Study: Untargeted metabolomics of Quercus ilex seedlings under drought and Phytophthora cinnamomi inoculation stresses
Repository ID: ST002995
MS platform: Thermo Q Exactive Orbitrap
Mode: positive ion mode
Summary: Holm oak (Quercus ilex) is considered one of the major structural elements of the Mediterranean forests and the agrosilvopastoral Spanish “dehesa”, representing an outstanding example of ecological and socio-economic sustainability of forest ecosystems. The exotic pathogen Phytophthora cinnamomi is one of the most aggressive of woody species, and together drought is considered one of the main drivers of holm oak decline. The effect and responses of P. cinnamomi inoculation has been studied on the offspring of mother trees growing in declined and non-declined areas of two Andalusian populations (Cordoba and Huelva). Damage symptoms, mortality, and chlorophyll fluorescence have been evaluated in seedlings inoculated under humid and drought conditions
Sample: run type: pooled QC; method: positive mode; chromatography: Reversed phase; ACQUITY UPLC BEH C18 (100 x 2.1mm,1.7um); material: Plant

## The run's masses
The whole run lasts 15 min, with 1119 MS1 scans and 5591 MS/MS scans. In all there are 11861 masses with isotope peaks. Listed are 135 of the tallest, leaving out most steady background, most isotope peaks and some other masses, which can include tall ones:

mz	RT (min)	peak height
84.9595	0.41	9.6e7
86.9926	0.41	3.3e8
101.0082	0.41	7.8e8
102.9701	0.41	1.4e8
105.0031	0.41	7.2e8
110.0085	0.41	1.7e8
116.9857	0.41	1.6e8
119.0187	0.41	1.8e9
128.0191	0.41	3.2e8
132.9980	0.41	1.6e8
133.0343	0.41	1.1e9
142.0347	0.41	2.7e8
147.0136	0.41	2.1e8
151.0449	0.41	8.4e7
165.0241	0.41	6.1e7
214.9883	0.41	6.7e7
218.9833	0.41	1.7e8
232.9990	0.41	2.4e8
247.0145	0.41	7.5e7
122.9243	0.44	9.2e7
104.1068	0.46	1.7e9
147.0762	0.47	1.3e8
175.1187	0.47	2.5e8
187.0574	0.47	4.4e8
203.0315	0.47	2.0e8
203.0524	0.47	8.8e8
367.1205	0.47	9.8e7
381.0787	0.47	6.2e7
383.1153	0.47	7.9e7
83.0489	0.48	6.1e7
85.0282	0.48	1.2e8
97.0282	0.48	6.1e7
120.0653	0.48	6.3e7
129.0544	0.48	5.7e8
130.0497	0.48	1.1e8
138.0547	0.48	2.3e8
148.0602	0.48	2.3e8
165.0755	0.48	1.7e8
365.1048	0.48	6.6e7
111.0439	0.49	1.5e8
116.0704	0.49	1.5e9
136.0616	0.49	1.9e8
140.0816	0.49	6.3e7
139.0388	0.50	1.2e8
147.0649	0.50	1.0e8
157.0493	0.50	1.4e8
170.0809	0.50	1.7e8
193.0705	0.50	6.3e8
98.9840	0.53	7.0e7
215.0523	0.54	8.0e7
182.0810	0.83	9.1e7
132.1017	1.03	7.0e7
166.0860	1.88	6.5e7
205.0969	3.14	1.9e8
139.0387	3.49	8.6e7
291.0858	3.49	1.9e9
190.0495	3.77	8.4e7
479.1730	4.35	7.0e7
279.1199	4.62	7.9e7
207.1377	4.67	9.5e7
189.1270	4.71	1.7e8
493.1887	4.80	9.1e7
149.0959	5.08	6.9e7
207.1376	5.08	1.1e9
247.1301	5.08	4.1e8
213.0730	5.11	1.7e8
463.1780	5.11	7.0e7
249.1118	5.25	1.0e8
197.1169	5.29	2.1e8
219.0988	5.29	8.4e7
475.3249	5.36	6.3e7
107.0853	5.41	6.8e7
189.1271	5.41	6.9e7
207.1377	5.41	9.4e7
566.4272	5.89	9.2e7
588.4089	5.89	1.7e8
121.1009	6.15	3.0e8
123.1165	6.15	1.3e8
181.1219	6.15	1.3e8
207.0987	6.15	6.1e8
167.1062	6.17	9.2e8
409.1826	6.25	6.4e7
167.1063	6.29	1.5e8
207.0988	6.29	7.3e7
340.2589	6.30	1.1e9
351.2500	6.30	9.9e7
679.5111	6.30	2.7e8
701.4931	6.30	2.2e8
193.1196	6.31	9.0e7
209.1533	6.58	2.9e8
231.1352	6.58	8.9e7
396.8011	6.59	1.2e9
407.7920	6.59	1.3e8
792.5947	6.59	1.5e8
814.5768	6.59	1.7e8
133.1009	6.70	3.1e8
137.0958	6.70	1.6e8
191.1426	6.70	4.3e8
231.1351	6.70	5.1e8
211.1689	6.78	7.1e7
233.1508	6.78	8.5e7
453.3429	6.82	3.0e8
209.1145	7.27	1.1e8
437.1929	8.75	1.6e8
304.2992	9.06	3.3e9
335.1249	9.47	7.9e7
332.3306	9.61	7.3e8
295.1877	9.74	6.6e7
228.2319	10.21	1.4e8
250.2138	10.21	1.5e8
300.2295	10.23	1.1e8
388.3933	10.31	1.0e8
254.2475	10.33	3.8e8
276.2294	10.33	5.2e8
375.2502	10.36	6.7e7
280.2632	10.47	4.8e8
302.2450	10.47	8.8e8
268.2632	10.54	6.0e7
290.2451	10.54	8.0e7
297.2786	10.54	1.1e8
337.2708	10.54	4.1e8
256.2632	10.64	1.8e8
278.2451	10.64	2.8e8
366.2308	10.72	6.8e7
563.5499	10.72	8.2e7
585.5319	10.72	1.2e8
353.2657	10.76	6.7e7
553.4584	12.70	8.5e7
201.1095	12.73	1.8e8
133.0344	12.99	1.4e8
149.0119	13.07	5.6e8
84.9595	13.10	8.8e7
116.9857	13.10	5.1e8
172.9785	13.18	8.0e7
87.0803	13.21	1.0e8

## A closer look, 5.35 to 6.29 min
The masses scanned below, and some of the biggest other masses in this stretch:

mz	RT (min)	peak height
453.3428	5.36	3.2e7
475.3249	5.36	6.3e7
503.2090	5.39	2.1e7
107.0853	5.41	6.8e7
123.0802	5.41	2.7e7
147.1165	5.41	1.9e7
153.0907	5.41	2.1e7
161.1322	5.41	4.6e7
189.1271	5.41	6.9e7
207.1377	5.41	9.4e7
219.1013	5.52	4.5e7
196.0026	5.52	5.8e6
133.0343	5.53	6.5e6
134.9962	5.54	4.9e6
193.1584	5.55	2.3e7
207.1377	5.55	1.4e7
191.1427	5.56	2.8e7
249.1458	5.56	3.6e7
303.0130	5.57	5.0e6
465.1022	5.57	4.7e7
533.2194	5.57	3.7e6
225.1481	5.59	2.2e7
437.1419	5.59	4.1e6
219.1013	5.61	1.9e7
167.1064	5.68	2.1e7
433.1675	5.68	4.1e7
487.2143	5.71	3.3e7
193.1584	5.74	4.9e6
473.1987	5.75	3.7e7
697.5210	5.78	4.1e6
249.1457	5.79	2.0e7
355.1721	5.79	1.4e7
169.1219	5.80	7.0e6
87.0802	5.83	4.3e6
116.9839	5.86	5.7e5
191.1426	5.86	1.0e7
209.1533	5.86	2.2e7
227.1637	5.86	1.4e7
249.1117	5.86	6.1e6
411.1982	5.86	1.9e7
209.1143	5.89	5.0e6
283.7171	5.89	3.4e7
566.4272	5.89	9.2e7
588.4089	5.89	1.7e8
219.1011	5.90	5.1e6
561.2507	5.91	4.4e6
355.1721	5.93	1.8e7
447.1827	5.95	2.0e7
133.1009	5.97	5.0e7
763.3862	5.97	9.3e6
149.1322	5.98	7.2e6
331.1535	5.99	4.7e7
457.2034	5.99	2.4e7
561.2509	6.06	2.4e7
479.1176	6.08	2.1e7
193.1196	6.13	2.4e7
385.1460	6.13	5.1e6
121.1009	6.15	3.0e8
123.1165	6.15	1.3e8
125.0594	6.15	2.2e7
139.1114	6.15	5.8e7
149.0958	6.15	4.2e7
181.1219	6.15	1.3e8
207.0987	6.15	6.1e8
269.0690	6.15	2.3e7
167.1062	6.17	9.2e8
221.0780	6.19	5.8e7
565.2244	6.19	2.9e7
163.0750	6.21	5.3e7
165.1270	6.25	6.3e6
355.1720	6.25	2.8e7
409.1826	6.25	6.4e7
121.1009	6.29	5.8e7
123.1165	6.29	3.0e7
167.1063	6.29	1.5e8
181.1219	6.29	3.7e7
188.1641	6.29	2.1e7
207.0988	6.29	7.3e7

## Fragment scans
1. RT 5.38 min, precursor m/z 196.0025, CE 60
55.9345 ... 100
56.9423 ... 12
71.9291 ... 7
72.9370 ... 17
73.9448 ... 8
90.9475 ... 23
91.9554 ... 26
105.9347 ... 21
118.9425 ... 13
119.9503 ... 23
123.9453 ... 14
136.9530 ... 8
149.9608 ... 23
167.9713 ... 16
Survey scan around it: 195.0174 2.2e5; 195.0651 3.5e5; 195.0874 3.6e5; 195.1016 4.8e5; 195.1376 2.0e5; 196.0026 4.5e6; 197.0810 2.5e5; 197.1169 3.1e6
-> Likely inorganic or metal-containing ion.

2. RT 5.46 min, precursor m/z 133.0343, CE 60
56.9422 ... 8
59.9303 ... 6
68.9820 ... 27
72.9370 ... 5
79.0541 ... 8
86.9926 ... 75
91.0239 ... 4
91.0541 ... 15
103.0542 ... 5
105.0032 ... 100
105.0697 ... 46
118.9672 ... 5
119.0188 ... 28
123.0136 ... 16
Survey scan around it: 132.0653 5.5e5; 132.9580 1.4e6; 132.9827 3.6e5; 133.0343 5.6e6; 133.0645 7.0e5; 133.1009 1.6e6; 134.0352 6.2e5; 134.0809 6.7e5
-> Likely magnesium adduct ion: MgC3H9O4+.

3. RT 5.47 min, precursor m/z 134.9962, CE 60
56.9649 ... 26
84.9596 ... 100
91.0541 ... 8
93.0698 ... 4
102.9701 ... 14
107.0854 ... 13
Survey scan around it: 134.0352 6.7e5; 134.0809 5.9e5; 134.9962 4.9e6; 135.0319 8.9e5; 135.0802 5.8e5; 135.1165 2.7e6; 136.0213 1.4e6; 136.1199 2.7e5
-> Likely calcium adduct ion: CaC2H7O4+. The spectrum may be mixed.

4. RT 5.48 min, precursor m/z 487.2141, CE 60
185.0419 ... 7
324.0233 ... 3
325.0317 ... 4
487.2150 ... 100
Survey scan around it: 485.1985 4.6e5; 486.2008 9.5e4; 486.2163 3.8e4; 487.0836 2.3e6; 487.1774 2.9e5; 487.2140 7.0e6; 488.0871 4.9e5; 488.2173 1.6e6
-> Tentative composition C21H36NaO11+. A better scan would help confirm this.
Fragment ions: 185.0419: C6H10NaO5+ | 487.2150: C21H36NaO11+ (precursor)

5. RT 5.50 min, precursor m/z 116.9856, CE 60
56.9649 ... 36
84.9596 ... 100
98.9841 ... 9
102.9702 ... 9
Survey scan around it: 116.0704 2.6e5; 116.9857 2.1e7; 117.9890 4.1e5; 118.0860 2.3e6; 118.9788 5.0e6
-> Likely inorganic or metal-containing ion.

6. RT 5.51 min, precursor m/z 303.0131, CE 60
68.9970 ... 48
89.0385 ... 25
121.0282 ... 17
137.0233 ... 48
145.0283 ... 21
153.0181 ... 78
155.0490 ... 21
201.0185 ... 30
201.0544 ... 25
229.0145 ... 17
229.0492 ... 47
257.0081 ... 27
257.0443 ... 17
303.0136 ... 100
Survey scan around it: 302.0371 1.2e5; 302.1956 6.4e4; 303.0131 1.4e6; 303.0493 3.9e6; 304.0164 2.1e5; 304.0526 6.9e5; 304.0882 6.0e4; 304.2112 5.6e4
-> The ion is C14H7O8+. The spectrum may be mixed.

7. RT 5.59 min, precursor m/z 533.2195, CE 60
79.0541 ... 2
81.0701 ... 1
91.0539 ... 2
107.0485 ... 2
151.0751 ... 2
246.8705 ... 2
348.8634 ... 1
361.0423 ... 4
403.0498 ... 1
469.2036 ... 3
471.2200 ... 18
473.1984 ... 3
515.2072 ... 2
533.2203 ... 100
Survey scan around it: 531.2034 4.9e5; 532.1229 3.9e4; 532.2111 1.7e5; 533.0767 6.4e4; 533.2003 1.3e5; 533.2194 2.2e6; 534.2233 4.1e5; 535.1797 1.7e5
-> Tentative composition C22H38NaO13+.
Fragment ions: 79.0541: C6H7+ | 81.0701: C6H9+ | 91.0539: C7H7+ | 107.0485: C7H7O+ | 151.0751: C9H11O2+ | 469.2036: C21H34NaO10+ | 471.2200: C21H36NaO10+ | 473.1984: C20H34NaO11+ | 533.2203: C22H38NaO13+ (precursor)

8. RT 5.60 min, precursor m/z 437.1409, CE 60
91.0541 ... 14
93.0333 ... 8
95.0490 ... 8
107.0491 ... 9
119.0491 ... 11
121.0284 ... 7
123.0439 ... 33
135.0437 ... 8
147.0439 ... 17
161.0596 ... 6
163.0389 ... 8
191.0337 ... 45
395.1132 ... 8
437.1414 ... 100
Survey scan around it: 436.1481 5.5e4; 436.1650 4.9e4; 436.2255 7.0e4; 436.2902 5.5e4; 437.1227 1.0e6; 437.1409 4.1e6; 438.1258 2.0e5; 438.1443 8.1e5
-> Small ions: 123.0439 C7H7O2+, 107.0491 C7H7O+, 95.0490 C6H7O+, 93.0333 C6H5O+, 91.0541 C7H7+. Formula candidates: C19H26NaO10+, score 0.40. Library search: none.

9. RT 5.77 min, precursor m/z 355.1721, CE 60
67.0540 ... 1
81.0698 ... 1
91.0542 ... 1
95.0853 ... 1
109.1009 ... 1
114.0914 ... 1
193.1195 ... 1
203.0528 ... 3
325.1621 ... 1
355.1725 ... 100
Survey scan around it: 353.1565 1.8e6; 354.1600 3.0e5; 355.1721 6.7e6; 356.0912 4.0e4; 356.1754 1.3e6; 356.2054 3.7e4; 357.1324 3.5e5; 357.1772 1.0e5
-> C16H28NaO7+; most likely C16H28O7 as [M+Na]+. No structure assigned.
Fragment ions: 67.0540: C5H7+ | 81.0698: C6H9+ | 91.0542: C7H7+ | 95.0853: C7H11+ | 109.1009: C8H13+ | 193.1195: C10H18NaO2+ | 203.0528: C6H12NaO6+ | 325.1621: C15H26NaO6+ | 355.1725: C16H28NaO7+ (precursor)
Chance of each structure for C16H28O7 [M+Na]+: 2,6-Fenchanediol 2-O-b-glucoside, CC1(C)C2CC(O)C(C)(C2)C1OC1OC(CO)C(O)C(O)C1O (0.10) | CC1(C)C2CC(OC3OC(CO)C(O)C(O)C3O)C1(C)CC2O (0.06) | CC1(C)C2CC(O)C1(C)CC2OC1OC(CO)C(O)C(O)C1O (0.05) | CC1(C)C2CC(O)C1(C)C(OC1OC(CO)C(O)C(O)C1O)C2 (0.03) | other (0.76)

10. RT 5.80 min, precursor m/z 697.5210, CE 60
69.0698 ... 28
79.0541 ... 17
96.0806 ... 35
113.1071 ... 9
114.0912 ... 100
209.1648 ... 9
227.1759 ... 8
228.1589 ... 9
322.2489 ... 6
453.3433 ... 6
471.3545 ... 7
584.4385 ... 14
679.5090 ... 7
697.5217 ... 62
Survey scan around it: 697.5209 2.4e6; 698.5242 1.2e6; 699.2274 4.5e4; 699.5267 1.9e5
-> [M+H]+ of C36H68N6O7, probably NCCCCCC(=O)NCCCCCC(=O)NCCCCCC(=O)NCCCCCC(=O)NCCCCCC(=O)NCCCCCC(=O)O.
Fragment ions: 69.0698: C5H9+ | 79.0541: C6H7+ | 96.0806: C6H10N+ | 113.1071: C6H13N2+ | 114.0912: C6H12NO+ (*C(=O)CCCCCN) | 209.1648: C12H21N2O+ | 227.1759: C12H23N2O2+ (*C(=O)CCCCCNC(=O)CCCCCN) | 228.1589: C12H22NO3+ (*CCCCCC(=O)NCCCCCC(=O)O) | 322.2489: C18H32N3O2+ | 453.3433: C24H45N4O4+ (*C(=O)CCCCCNC(=O)CCCCCNC(=O)CCCCCNC(=O)CCCCCN) | 471.3545: C24H47N4O5+ (*NCCCCCC(=O)NCCCCCC(=O)NCCCCCC(=O)NCCCCCC(=O)O) | 584.4385: C30H58N5O6+ | 679.5090: C36H67N6O6+ | 697.5217: C36H69N6O7+ (precursor)
Chance of each structure for C36H68N6O7 [M+H]+: NCCCCCC(=O)NCCCCCC(=O)NCCCCCC(=O)NCCCCCC(=O)NCCCCCC(=O)NCCCCCC(=O)O (0.74) | other (0.26)

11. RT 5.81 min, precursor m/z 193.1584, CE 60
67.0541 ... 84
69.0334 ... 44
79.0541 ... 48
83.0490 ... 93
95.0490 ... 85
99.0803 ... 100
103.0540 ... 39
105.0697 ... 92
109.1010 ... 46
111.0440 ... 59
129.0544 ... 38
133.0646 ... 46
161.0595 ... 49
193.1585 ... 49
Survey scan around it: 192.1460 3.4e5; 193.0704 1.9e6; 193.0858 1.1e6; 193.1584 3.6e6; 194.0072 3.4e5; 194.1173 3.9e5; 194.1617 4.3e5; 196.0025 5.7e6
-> C13H21O+; most likely C13H20O as [M+H]+. No structure assigned.
Fragment ions: 67.0541: C5H7+ | 69.0334: C4H5O+ | 79.0541: C6H7+ | 83.0490: C5H7O+ | 95.0490: C6H7O+ | 99.0803: C6H11O+ | 103.0540: C8H7+ | 105.0697: C8H9+ | 109.1010: C8H13+ | 193.1585: C13H21O+ (precursor)
Chance of each structure for C13H20O [M+H]+: Ionone, CC(=O)C=CC1C(C)=CCCC1(C)C (0.08) | pseudoionone, CC(=O)C=CC=C(C)CCC=C(C)C (0.08) | other (0.84)

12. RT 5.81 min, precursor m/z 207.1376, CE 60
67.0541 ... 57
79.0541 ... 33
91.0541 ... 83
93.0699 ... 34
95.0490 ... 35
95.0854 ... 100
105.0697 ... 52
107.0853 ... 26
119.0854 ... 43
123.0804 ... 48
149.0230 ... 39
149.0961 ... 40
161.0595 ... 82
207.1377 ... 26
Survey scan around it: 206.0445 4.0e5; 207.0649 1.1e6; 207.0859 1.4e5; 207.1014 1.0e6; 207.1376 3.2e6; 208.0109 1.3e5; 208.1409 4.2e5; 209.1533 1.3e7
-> The ion is C13H19O2+.
Fragment ions: 67.0541: C5H7+ | 79.0541: C6H7+ | 91.0541: C7H7+ | 93.0699: C7H9+ | 95.0490: C6H7O+ | 95.0854: C7H11+ | 105.0697: C8H9+ | 107.0853: C8H11+ | 119.0854: C9H11+ | 123.0804: C8H11O+ | 149.0961: C10H13O+ | 207.1377: C13H19O2+ (precursor)

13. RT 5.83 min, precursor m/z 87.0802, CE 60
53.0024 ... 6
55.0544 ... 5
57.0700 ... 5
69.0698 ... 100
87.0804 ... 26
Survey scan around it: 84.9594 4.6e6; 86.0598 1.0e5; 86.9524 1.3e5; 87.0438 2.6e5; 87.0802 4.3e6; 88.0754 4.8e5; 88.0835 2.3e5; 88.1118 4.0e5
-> C5H11O+; most likely C5H10O as [M+H]+. No structure assigned.
Fragment ions: 55.0544: C4H7+ | 57.0700: C4H9+ | 69.0698: C5H9+ | 87.0804: C5H11O+ (precursor)
Chance of each structure for C5H10O [M+H]+: Cyclopentanol, OC1CCCC1 (0.25) | 2-Methyltetrahydrofuran, CC1CCCO1 (0.05) | Isoprenol, C=C(C)CCO (0.04) | Tetrahydropyran, C1CCOCC1 (0.03) | other (0.63)

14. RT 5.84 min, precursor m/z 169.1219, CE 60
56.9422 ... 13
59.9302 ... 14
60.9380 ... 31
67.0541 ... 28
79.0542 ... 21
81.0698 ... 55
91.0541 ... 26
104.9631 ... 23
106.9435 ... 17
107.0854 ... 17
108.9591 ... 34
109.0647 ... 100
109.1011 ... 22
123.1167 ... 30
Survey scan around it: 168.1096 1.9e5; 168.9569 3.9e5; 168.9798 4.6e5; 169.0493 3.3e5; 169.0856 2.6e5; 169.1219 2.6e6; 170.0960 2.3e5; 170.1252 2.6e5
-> C10H17O2+; most likely C10H16O2 as [M+H]+. No structure assigned.
Fragment ions: 67.0541: C5H7+ | 79.0542: C6H7+ | 81.0698: C6H9+ | 91.0541: C7H7+ | 107.0854: C8H11+ | 109.0647: C7H9O+ | 109.1011: C8H13+ | 123.1167: C9H15+

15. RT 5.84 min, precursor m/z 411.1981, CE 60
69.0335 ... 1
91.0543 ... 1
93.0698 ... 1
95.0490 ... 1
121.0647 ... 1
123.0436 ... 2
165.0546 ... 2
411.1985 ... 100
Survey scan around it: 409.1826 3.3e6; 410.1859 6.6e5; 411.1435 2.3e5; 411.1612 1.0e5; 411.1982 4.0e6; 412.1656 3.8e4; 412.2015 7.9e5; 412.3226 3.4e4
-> C19H32NaO8+; most likely C19H32O8 as [M+Na]+. No structure assigned. This ion alone may not settle the call.
Fragment ions: 69.0335: C4H5O+ | 91.0543: C7H7+ | 93.0698: C7H9+ | 95.0490: C6H7O+ | 121.0647: C8H9O+ | 123.0436: C7H7O2+ | 165.0546: C9H9O3+ | 411.1985: C19H32NaO8+ (precursor)

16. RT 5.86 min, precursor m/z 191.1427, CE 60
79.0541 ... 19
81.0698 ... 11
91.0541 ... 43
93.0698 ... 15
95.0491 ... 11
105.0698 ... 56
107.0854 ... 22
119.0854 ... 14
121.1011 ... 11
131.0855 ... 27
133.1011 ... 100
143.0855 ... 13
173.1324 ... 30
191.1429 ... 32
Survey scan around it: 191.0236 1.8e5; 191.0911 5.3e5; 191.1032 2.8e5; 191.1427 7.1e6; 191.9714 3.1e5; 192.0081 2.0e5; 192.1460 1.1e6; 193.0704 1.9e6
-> The ion is C13H19O+.
Fragment ions: 79.0541: C6H7+ | 81.0698: C6H9+ | 91.0541: C7H7+ | 93.0698: C7H9+ | 95.0491: C6H7O+ | 105.0698: C8H9+ | 107.0854: C8H11+ | 119.0854: C9H11+ | 121.1011: C9H13+ | 131.0855: C10H11+ | 133.1011: C10H13+ | 143.0855: C11H11+ | 173.1324: C13H17+ | 191.1429: C13H19O+ (precursor)

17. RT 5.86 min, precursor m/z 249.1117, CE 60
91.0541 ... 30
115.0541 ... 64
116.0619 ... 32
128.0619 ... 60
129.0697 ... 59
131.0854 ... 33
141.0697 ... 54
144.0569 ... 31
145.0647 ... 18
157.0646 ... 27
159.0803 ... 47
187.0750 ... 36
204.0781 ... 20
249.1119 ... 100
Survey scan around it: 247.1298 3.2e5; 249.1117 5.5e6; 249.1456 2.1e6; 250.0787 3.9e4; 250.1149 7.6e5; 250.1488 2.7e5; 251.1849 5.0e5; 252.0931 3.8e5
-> The ion is C14H17O4+.
Fragment ions: 91.0541: C7H7+ | 115.0541: C9H7+ | 116.0619: C9H8+• | 128.0619: C10H8+• | 129.0697: C10H9+ | 131.0854: C10H11+ | 141.0697: C11H9+ | 144.0569: C10H8O+• | 145.0647: C10H9O+ | 157.0646: C11H9O+ | 159.0803: C11H11O+ | 187.0750: C12H11O2+ | 204.0781: C12H12O3+• | 249.1119: C14H17O4+ (precursor)

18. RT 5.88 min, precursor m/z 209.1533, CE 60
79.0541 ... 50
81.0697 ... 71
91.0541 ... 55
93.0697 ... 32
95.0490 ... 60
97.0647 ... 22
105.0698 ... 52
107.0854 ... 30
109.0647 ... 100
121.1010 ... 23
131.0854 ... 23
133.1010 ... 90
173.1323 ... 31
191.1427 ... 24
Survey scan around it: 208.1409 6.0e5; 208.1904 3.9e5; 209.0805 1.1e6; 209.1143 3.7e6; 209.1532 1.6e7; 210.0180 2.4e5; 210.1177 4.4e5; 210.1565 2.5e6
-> The ion is C13H21O2+. This ion alone may not settle the call.
Fragment ions: 79.0541: C6H7+ | 81.0697: C6H9+ | 91.0541: C7H7+ | 93.0697: C7H9+ | 95.0490: C6H7O+ | 97.0647: C6H9O+ | 105.0698: C8H9+ | 107.0854: C8H11+ | 109.0647: C7H9O+ | 121.1010: C9H13+ | 131.0854: C10H11+ | 133.1010: C10H13+ | 173.1323: C13H17+ | 191.1427: C13H19O+

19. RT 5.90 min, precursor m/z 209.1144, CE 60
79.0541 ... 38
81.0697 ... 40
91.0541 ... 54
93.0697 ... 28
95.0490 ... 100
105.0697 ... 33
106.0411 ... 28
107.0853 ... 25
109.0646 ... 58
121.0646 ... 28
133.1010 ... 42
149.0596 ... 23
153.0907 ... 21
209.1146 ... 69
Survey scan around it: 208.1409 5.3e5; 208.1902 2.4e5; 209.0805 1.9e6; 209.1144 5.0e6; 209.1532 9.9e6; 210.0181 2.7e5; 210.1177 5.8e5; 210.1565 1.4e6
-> C10H18NaO3+; most likely C10H18O3 as [M+Na]+. No structure assigned. The spectrum may be mixed.
Fragment ions: 79.0541: C6H7+ | 81.0697: C6H9+ | 91.0541: C7H7+ | 93.0697: C7H9+ | 95.0490: C6H7O+ | 105.0697: C8H9+ | 107.0853: C8H11+ | 109.0646: C7H9O+ | 121.0646: C8H9O+ | 133.1010: C10H13+ | 153.0907: C9H13O2+ | 209.1146: C10H18NaO3+ (precursor)

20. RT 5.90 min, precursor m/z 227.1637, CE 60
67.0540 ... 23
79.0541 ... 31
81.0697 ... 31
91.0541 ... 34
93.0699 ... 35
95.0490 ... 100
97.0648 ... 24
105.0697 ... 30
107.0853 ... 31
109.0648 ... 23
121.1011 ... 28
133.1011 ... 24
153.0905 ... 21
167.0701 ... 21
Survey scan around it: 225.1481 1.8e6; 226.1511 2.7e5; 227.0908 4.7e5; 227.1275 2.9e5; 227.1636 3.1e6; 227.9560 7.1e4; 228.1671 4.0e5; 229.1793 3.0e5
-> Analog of Jasmonic acid (CCC=CCC1C(=O)CCC1CC(=O)O); mass difference +16.0313, +CH4. That gives C13H22O3 ([M+H]+). The formula is firmer than the structure.
Fragment ions: 67.0540: C5H7+ | 79.0541: C6H7+ | 81.0697: C6H9+ | 91.0541: C7H7+ | 93.0699: C7H9+ | 95.0490: C6H7O+ | 97.0648: C6H9O+ | 105.0697: C8H9+ | 107.0853: C8H11+ | 109.0648: C7H9O+ | 121.1011: C9H13+ | 133.1011: C10H13+ | 153.0905: C9H13O2+

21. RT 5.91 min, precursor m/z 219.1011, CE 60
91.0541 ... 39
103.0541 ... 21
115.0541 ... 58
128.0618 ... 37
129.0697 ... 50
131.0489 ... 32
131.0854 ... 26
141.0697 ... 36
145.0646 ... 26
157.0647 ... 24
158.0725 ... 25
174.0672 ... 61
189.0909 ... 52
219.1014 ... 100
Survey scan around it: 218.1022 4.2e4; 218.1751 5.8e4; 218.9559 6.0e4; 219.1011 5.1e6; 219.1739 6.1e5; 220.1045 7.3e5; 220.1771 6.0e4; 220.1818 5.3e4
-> The ion is C13H15O3+.
Fragment ions: 91.0541: C7H7+ | 103.0541: C8H7+ | 115.0541: C9H7+ | 128.0618: C10H8+• | 129.0697: C10H9+ | 131.0489: C9H7O+ | 131.0854: C10H11+ | 141.0697: C11H9+ | 145.0646: C10H9O+ | 157.0647: C11H9O+ | 158.0725: C11H10O+• | 174.0672: C11H10O2+• | 189.0909: C12H13O2+ | 219.1014: C13H15O3+ (precursor)

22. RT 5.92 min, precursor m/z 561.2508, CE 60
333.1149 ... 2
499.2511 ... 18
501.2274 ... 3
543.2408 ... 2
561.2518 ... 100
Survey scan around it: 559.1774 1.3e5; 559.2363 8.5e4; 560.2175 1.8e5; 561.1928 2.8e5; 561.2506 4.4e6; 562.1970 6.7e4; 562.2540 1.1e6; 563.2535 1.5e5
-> C24H42NaO13+; most likely C24H42O13 as [M+Na]+. No structure assigned.
Fragment ions: 333.1149: C12H22NaO9+ | 499.2511: C23H40NaO10+ | 543.2408: C24H40NaO12+ | 561.2518: C24H42NaO13+ (precursor)

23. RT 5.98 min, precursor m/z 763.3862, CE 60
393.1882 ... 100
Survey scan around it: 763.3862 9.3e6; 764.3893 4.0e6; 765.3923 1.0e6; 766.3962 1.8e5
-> Tentative composition C38H60NaO14+.
Fragment ions: 393.1882: C19H30NaO7+

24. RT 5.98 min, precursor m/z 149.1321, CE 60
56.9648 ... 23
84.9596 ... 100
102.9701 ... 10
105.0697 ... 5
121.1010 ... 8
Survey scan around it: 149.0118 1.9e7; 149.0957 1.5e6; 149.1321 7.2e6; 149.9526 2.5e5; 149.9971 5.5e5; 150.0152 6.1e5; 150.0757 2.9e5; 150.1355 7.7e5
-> Tentative composition C11H17+. Some main peaks are unassigned, so the spectrum may be mixed. The spectrum may be mixed.

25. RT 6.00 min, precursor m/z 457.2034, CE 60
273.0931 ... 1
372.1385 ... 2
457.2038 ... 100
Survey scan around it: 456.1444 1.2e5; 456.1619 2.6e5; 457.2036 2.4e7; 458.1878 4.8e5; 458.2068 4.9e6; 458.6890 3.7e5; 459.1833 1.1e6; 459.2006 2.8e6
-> Tentative composition C20H34NaO10+. This ion alone may not settle the call.

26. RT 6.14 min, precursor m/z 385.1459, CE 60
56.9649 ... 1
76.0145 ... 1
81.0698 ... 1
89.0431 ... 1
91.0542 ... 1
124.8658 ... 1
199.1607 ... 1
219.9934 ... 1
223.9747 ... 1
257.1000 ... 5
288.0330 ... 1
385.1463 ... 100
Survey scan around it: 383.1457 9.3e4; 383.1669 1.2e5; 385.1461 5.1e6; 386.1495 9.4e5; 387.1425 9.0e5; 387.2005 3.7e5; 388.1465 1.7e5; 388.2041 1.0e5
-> Small ions: 91.0542 C7H7+, 81.0698 C6H9+. No confident formula. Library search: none.

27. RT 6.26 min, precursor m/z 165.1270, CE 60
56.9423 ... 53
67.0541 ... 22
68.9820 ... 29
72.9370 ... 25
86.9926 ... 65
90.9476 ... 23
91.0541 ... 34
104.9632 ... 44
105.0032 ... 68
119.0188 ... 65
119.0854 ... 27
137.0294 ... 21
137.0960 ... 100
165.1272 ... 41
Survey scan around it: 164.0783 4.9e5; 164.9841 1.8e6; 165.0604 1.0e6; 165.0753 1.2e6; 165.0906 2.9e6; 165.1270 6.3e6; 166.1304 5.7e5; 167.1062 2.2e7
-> The ion is C11H17O+. Possibly formed in the source. Some main peaks are unassigned, so the spectrum may be mixed. The spectrum may be mixed.

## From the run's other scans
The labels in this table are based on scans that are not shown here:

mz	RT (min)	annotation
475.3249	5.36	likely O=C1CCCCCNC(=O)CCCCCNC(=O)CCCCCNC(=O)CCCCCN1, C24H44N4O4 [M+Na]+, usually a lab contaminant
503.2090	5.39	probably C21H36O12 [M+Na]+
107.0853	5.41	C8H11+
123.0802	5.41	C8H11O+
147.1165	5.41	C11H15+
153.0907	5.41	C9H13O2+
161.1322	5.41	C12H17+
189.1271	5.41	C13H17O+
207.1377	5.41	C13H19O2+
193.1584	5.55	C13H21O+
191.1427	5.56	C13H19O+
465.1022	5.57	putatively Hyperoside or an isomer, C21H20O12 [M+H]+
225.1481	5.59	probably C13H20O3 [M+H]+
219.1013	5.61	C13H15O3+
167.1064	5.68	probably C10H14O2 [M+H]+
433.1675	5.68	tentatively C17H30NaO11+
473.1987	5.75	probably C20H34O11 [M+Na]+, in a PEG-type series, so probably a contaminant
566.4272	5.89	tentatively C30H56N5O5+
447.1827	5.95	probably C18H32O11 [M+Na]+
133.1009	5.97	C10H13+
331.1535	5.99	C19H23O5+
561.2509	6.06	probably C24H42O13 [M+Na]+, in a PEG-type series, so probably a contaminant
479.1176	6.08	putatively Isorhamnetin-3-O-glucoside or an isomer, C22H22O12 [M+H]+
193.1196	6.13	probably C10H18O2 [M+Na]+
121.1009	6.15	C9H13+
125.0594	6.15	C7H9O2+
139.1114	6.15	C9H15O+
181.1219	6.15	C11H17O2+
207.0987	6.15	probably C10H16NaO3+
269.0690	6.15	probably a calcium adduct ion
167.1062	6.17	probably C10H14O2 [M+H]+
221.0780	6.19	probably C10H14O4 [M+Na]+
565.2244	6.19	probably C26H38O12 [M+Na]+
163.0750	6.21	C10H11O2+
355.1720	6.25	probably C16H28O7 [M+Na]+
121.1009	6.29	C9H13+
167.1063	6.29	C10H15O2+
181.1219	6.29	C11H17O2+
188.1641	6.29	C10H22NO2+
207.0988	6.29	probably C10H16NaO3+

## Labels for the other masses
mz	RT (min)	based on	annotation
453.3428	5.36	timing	probably [M+H]+ of the molecule that gives 475.3249 (likely O=C1CCCCCNC(=O)CCCCCNC(=O)CCCCCNC(=O)CCCCCN1), usually a lab contaminant
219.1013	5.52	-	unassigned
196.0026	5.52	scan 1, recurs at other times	probably an inorganic or metal-containing ion (perhaps background, or a peak's tail)
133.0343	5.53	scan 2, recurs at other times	probably a magnesium adduct ion (perhaps background, or a peak's tail)
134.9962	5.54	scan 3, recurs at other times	probably a calcium adduct ion (perhaps background, or a peak's tail)
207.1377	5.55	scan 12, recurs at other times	C13H19O2+ (perhaps background, or a peak's tail)
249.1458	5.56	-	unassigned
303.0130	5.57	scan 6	probably C14H7O8+ (the spectrum may be mixed)
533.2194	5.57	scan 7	tentatively C22H38NaO13+
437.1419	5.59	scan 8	unassigned
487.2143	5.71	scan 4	tentatively C21H36NaO11+
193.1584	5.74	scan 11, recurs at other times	probably C13H20O [M+H]+ (perhaps background, or a peak's tail)
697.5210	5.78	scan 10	likely NCCCCCC(=O)NCCCCCC(=O)NCCCCCC(=O)NCCCCCC(=O)NCCCCCC(=O)NCCCCCC(=O)O, C36H68N6O7 [M+H]+, usually a lab contaminant
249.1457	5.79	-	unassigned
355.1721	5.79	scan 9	probably C16H28O7 [M+Na]+
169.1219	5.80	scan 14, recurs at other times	probably C10H16O2 [M+H]+ (perhaps background, or a peak's tail)
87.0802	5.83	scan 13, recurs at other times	probably C5H10O [M+H]+ (perhaps background, or a peak's tail)
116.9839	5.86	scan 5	probably an inorganic or metal-containing ion
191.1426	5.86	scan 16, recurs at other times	C13H19O+ (perhaps background, or a peak's tail)
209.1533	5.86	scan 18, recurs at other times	probably C13H21O2+ (perhaps background, or a peak's tail)
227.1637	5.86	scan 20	probably C13H22O3 [M+H]+
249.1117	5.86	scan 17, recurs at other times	C14H17O4+ (perhaps background, or a peak's tail)
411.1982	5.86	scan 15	probably C19H32O8 [M+Na]+
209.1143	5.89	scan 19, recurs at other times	probably C10H18O3 [M+Na]+ (the spectrum may be mixed) (perhaps background, or a peak's tail)
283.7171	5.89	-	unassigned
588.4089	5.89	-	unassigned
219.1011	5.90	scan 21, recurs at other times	C13H15O3+ (perhaps background, or a peak's tail)
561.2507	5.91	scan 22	probably C24H42O13 [M+Na]+, in a PEG-type series, so probably a contaminant
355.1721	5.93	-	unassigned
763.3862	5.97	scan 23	tentatively C38H60NaO14+
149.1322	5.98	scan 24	tentatively C11H17+ (the spectrum may be mixed)
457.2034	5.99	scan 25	tentatively C20H34NaO10+
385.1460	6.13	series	likely an ethoxylated polymer, one of a series with steps of C2H4O
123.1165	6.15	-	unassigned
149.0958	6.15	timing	probably [M+H-H2O]+ of the molecule that gives 167.1062 (C10H14O2)
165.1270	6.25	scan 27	probably C11H17O+ (the spectrum may be mixed)
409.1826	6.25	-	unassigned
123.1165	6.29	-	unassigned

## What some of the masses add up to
- At 5.36 min, 2 masses probably come from one molecule, likely O=C1CCCCCNC(=O)CCCCCNC(=O)CCCCCNC(=O)CCCCCN1 (C24H44N4O4), usually a lab contaminant: 475.3249 [M+Na]+ and 453.3428 [M+H]+.
- At 6.17 min, 2 masses probably come from one molecule, C10H14O2: 167.1062 [M+H]+ and 149.0958 [M+H-H2O]+.